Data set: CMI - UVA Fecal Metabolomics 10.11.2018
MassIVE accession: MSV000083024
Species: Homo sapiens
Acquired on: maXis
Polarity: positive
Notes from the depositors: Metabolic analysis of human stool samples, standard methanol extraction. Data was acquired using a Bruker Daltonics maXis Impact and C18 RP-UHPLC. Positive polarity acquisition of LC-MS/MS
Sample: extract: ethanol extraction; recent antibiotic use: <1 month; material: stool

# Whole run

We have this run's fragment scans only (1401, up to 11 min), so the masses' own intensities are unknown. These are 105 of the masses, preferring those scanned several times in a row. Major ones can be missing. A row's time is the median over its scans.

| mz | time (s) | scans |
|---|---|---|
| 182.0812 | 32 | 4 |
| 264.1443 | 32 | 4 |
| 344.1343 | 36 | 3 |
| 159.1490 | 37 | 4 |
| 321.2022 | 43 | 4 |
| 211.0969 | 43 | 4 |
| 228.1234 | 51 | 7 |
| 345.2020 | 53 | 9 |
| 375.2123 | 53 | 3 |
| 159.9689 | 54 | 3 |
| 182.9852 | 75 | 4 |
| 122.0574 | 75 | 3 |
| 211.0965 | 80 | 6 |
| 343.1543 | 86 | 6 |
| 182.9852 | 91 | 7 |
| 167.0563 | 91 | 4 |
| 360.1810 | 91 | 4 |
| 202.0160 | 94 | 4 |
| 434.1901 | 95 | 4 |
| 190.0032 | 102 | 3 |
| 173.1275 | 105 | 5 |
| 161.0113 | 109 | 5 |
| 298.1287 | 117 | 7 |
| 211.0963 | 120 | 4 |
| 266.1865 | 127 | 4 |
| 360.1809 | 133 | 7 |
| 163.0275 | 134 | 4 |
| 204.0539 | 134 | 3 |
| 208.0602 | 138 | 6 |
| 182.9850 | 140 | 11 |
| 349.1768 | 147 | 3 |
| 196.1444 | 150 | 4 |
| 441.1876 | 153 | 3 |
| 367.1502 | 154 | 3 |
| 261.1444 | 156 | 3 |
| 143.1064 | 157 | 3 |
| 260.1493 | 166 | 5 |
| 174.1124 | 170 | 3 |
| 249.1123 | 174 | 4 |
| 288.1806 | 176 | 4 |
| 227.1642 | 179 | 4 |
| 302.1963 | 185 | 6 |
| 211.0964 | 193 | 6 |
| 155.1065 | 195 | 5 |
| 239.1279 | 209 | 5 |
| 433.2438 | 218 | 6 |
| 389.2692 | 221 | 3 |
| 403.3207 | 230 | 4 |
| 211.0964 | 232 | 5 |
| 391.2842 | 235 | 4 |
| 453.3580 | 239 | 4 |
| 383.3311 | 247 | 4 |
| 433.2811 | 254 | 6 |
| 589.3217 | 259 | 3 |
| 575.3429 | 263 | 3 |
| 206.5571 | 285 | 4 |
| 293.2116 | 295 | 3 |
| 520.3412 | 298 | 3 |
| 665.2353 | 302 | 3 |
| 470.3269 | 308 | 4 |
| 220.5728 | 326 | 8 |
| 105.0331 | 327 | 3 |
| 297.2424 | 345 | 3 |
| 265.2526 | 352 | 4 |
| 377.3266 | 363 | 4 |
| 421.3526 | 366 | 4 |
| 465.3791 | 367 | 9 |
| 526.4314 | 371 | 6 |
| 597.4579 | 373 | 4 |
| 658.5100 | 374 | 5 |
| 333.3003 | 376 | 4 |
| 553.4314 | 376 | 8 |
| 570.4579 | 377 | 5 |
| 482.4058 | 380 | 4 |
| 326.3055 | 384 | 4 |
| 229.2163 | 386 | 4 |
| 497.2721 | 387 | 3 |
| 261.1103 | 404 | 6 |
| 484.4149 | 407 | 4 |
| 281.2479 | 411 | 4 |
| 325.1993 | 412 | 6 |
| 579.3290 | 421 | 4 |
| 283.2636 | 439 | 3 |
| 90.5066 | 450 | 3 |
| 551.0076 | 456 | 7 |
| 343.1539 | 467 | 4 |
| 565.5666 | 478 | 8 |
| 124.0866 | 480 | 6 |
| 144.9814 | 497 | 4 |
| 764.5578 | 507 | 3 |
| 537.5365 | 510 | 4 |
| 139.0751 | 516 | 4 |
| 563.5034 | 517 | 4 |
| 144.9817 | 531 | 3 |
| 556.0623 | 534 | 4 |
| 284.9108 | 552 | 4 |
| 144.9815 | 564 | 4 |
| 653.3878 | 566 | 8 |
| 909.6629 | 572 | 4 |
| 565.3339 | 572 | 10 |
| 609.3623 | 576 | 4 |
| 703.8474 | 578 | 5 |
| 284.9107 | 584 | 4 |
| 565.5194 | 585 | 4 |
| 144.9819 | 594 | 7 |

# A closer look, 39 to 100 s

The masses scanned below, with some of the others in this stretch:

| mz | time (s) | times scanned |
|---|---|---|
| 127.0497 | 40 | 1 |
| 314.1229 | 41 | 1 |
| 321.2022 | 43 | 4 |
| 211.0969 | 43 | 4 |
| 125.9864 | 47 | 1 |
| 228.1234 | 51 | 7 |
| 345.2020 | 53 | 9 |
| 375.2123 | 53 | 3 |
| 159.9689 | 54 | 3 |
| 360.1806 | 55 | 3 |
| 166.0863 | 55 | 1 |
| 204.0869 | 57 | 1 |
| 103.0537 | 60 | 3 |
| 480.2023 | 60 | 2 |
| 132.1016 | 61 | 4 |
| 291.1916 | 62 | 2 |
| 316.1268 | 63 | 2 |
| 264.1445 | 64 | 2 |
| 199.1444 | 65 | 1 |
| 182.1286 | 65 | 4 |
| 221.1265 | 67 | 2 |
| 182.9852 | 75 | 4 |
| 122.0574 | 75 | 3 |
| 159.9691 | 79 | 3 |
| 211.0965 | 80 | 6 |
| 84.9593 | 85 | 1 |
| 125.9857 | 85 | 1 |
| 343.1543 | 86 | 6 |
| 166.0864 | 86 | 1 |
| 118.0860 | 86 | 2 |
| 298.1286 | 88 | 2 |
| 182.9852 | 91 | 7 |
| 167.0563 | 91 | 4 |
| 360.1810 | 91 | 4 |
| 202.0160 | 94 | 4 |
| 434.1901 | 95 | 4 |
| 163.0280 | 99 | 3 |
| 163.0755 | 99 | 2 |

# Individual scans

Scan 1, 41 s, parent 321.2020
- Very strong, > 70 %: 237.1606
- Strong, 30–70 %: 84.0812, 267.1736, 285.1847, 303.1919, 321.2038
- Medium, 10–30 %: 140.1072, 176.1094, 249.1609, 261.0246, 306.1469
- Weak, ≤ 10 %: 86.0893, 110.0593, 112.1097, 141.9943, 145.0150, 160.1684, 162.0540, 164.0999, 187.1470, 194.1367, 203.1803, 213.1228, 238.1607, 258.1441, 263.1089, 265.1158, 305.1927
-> Losses from the precursor: H2O to 303.1919. By mass alone: 140.1072 C8H14NO+, 84.0812 C5H10N+. Formula: undetermined. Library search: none.

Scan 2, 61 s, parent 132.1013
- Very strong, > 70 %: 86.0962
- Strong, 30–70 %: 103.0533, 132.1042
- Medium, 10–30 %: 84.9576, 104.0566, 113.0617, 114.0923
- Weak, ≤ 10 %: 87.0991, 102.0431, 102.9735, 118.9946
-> Ion formula C6H14NO2+; adduct and structure open. A better scan would help confirm this.

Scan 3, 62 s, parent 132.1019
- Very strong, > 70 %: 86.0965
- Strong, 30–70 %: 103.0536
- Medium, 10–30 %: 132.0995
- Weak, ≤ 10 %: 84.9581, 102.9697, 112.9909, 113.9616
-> Tentatively Leucine, CC(C)CC(N)C(=O)O or a related isomer (C6H13NO2, [M+H]+). Class: Carboxylic acids and derivatives.
Fragment ions:
m/z 86.0965 C5H12N+ (loss of CH2O2)

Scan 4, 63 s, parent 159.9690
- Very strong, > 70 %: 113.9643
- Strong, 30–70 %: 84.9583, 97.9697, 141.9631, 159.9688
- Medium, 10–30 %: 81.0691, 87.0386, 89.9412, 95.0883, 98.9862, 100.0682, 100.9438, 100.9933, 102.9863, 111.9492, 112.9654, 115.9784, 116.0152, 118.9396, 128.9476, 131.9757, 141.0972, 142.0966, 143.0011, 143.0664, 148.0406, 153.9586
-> Reads as inorganic or metal-containing ion.

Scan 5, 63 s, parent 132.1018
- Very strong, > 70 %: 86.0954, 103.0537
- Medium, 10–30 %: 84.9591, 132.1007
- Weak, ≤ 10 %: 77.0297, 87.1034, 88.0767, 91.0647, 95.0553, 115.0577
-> Ion formula C6H14NO2+; adduct and structure open. A better scan would help confirm this.

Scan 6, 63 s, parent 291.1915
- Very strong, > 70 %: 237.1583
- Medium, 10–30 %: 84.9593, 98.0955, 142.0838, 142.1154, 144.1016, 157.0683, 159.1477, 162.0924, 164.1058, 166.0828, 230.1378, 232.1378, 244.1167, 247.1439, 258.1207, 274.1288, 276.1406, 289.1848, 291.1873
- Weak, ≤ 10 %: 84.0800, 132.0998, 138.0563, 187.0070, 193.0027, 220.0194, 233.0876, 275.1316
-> Ion formula C13H27N2O5+; adduct and structure open. A better scan would help confirm this.

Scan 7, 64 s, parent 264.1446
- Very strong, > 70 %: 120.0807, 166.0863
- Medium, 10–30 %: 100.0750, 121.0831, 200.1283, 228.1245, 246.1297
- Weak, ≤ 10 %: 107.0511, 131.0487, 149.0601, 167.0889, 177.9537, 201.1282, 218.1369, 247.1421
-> C11H22NO6+; most likely C11H21NO6 as [M+H]+. No structure assigned. Class: Carboxylic acids and derivatives.
Fragment ions:
m/z 200.1283 C10H18NO3+ (loss of CH2O2 + H2O)
m/z 166.0863 C9H12NO2+
m/z 149.0601 C9H9O2+
m/z 131.0487 C9H7O+
m/z 120.0807 C8H10N+
m/z 100.0750 C5H10NO+

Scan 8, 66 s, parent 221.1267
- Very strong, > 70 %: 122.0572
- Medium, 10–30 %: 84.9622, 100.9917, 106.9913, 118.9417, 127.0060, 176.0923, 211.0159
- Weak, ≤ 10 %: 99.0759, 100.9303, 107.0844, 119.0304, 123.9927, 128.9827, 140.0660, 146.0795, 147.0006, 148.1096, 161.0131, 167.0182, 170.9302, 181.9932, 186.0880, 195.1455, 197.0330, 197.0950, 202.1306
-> Ion formula C10H18N2NaO2+; adduct and structure open. A better scan would help confirm this.
Fragment ions:
m/z 148.1096 C8H15NNa+ (loss of C2H3NO2)
m/z 122.0572 C5H9NNaO+ (loss of C5H9NO)

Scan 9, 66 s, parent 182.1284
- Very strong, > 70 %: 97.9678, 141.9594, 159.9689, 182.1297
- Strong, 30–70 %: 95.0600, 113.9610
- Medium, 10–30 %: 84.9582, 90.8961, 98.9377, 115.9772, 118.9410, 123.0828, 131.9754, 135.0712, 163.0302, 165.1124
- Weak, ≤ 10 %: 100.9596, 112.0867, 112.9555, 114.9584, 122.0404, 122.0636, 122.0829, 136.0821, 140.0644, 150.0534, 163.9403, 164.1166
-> By mass alone: 112.0867 C5H10N3+, 95.0600 C5H7N2+. Formula: undetermined. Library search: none.

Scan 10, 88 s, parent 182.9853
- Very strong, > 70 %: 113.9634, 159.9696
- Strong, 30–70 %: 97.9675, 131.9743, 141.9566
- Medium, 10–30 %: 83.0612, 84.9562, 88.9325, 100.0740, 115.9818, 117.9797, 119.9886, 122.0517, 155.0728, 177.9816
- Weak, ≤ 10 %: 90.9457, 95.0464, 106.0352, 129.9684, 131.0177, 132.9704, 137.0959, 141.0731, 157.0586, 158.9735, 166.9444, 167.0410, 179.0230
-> Reads as inorganic or metal-containing ion.

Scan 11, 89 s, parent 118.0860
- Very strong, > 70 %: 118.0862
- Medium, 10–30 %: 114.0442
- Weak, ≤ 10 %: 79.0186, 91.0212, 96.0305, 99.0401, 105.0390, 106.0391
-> Ion formula probably C5H12NO2+. A better scan would help confirm this.

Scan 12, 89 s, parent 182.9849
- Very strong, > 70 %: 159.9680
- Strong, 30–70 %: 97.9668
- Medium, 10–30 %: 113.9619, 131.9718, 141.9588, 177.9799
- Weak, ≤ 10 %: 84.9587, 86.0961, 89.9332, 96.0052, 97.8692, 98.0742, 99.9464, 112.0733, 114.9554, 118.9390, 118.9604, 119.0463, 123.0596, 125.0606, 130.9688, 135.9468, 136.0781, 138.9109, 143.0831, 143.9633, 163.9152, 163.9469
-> Reads as inorganic or metal-containing ion.

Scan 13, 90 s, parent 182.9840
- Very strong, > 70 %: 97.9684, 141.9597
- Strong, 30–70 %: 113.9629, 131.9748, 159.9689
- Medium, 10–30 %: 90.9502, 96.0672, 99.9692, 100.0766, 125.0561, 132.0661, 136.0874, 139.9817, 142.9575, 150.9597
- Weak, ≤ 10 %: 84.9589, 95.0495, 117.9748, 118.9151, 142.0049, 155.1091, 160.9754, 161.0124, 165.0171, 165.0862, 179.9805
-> Reads as inorganic or metal-containing ion.

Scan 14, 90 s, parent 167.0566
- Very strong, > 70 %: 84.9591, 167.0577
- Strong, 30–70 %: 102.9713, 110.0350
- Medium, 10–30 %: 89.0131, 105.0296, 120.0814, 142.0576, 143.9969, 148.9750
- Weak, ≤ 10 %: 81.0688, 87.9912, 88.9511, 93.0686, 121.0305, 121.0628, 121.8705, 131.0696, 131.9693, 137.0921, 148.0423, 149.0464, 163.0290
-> By mass alone: 110.0350 C4H4N3O+. Formula: undetermined. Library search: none.

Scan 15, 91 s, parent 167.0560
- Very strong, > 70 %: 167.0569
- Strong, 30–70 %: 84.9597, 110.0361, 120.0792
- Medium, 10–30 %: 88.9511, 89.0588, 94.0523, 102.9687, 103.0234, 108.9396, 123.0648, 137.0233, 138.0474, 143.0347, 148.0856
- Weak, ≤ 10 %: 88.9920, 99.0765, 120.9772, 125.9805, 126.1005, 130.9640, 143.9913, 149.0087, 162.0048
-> Ion formula C6H7N4O2+; adduct and structure open. A better scan would help confirm this. Some main peaks are unassigned, so the spectrum may be mixed.

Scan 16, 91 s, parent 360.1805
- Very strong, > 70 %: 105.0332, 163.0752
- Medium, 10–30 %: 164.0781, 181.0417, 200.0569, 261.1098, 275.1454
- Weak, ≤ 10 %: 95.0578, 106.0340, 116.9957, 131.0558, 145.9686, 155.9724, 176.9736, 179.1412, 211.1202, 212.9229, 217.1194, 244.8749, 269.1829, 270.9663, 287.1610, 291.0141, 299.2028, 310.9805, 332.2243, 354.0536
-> Ion formula probably C20H26NO5+.
Fragment ions:
m/z 163.0752 C10H11O2+
m/z 105.0332 C7H5O+

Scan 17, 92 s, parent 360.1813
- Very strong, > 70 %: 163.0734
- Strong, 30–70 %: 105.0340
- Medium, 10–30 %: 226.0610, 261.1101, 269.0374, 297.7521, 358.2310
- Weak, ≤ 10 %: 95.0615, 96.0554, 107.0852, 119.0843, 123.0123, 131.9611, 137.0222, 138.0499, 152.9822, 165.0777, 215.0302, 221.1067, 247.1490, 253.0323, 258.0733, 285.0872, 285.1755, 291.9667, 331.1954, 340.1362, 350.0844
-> Ion formula probably C20H26NO5+. A better scan would help confirm this. Some main peaks are unassigned, so the spectrum may be mixed.

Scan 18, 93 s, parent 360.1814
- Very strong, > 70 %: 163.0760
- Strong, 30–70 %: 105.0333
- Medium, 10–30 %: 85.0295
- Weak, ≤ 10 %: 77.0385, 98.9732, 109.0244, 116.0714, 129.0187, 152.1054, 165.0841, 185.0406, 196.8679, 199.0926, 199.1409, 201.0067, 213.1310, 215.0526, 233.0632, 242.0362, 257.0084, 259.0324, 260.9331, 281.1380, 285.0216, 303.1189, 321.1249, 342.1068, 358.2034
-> Ion formula probably C20H26NO5+.
Fragment ions:
m/z 281.1380 C15H21O5+ (loss of C5H5N)
m/z 163.0760 C10H11O2+
m/z 129.0187 C5H5O4+
m/z 116.0714 C5H10NO2+
m/z 105.0333 C7H5O+
m/z 77.0385 C6H5+

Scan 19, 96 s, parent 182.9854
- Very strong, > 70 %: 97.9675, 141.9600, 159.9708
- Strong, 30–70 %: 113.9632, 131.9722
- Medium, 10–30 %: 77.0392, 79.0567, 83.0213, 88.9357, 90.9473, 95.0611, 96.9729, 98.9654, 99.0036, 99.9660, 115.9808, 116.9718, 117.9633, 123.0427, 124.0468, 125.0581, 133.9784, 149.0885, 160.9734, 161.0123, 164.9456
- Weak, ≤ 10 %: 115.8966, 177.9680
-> Reads as inorganic or metal-containing ion.

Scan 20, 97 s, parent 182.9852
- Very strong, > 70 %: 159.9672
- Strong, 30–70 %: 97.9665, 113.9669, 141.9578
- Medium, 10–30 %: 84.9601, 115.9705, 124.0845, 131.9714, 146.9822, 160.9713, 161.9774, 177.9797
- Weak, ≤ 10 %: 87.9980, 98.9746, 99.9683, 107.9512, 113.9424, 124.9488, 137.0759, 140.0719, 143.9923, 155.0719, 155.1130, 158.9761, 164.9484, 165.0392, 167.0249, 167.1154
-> Reads as inorganic or metal-containing ion.

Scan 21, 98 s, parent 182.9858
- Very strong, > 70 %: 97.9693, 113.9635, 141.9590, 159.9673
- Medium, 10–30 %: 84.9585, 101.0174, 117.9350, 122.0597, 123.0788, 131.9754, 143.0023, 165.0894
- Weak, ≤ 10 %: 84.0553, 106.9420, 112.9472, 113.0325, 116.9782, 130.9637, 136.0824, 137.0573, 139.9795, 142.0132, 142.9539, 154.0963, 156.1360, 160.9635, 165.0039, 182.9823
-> Reads as inorganic or metal-containing ion. A better scan would help confirm this.

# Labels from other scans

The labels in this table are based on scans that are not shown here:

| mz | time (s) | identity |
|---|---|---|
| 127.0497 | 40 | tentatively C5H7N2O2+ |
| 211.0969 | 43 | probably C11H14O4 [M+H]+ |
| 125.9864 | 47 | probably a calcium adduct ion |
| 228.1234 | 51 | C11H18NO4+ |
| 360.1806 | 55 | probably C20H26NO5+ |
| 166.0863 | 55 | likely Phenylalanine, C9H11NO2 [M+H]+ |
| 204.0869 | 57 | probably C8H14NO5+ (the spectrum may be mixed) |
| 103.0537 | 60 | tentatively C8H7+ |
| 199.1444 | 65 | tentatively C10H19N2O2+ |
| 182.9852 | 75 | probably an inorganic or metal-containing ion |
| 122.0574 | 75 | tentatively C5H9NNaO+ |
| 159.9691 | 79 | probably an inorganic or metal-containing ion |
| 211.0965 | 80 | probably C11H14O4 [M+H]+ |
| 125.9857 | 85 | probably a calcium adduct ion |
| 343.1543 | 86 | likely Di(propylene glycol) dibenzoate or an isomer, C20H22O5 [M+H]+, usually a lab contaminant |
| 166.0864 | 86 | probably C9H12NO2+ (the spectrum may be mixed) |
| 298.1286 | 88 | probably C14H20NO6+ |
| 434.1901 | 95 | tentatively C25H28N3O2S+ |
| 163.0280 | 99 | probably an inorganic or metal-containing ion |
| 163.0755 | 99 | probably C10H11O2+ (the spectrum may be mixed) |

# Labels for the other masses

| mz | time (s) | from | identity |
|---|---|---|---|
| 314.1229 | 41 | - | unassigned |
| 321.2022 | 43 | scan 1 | unassigned |
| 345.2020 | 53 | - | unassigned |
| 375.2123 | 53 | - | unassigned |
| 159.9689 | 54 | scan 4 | probably an inorganic or metal-containing ion |
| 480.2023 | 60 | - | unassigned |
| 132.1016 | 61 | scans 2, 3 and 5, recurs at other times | tentatively Leucine or an isomer, C6H13NO2 [M+H]+ (perhaps background, or a peak's tail) |
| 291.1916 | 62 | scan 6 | probably C13H27N2O5+ |
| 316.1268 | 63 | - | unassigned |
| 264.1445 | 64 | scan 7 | probably C11H21NO6 [M+H]+ |
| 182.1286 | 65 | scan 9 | unassigned |
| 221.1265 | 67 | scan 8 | probably C10H18N2NaO2+ |
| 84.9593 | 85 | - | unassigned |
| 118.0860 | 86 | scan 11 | tentatively C5H12NO2+ |
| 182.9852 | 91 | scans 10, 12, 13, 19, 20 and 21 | probably an inorganic or metal-containing ion |
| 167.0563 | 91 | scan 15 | probably C6H7N4O2+ (the spectrum may be mixed) |
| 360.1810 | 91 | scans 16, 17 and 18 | tentatively C20H26NO5+ |
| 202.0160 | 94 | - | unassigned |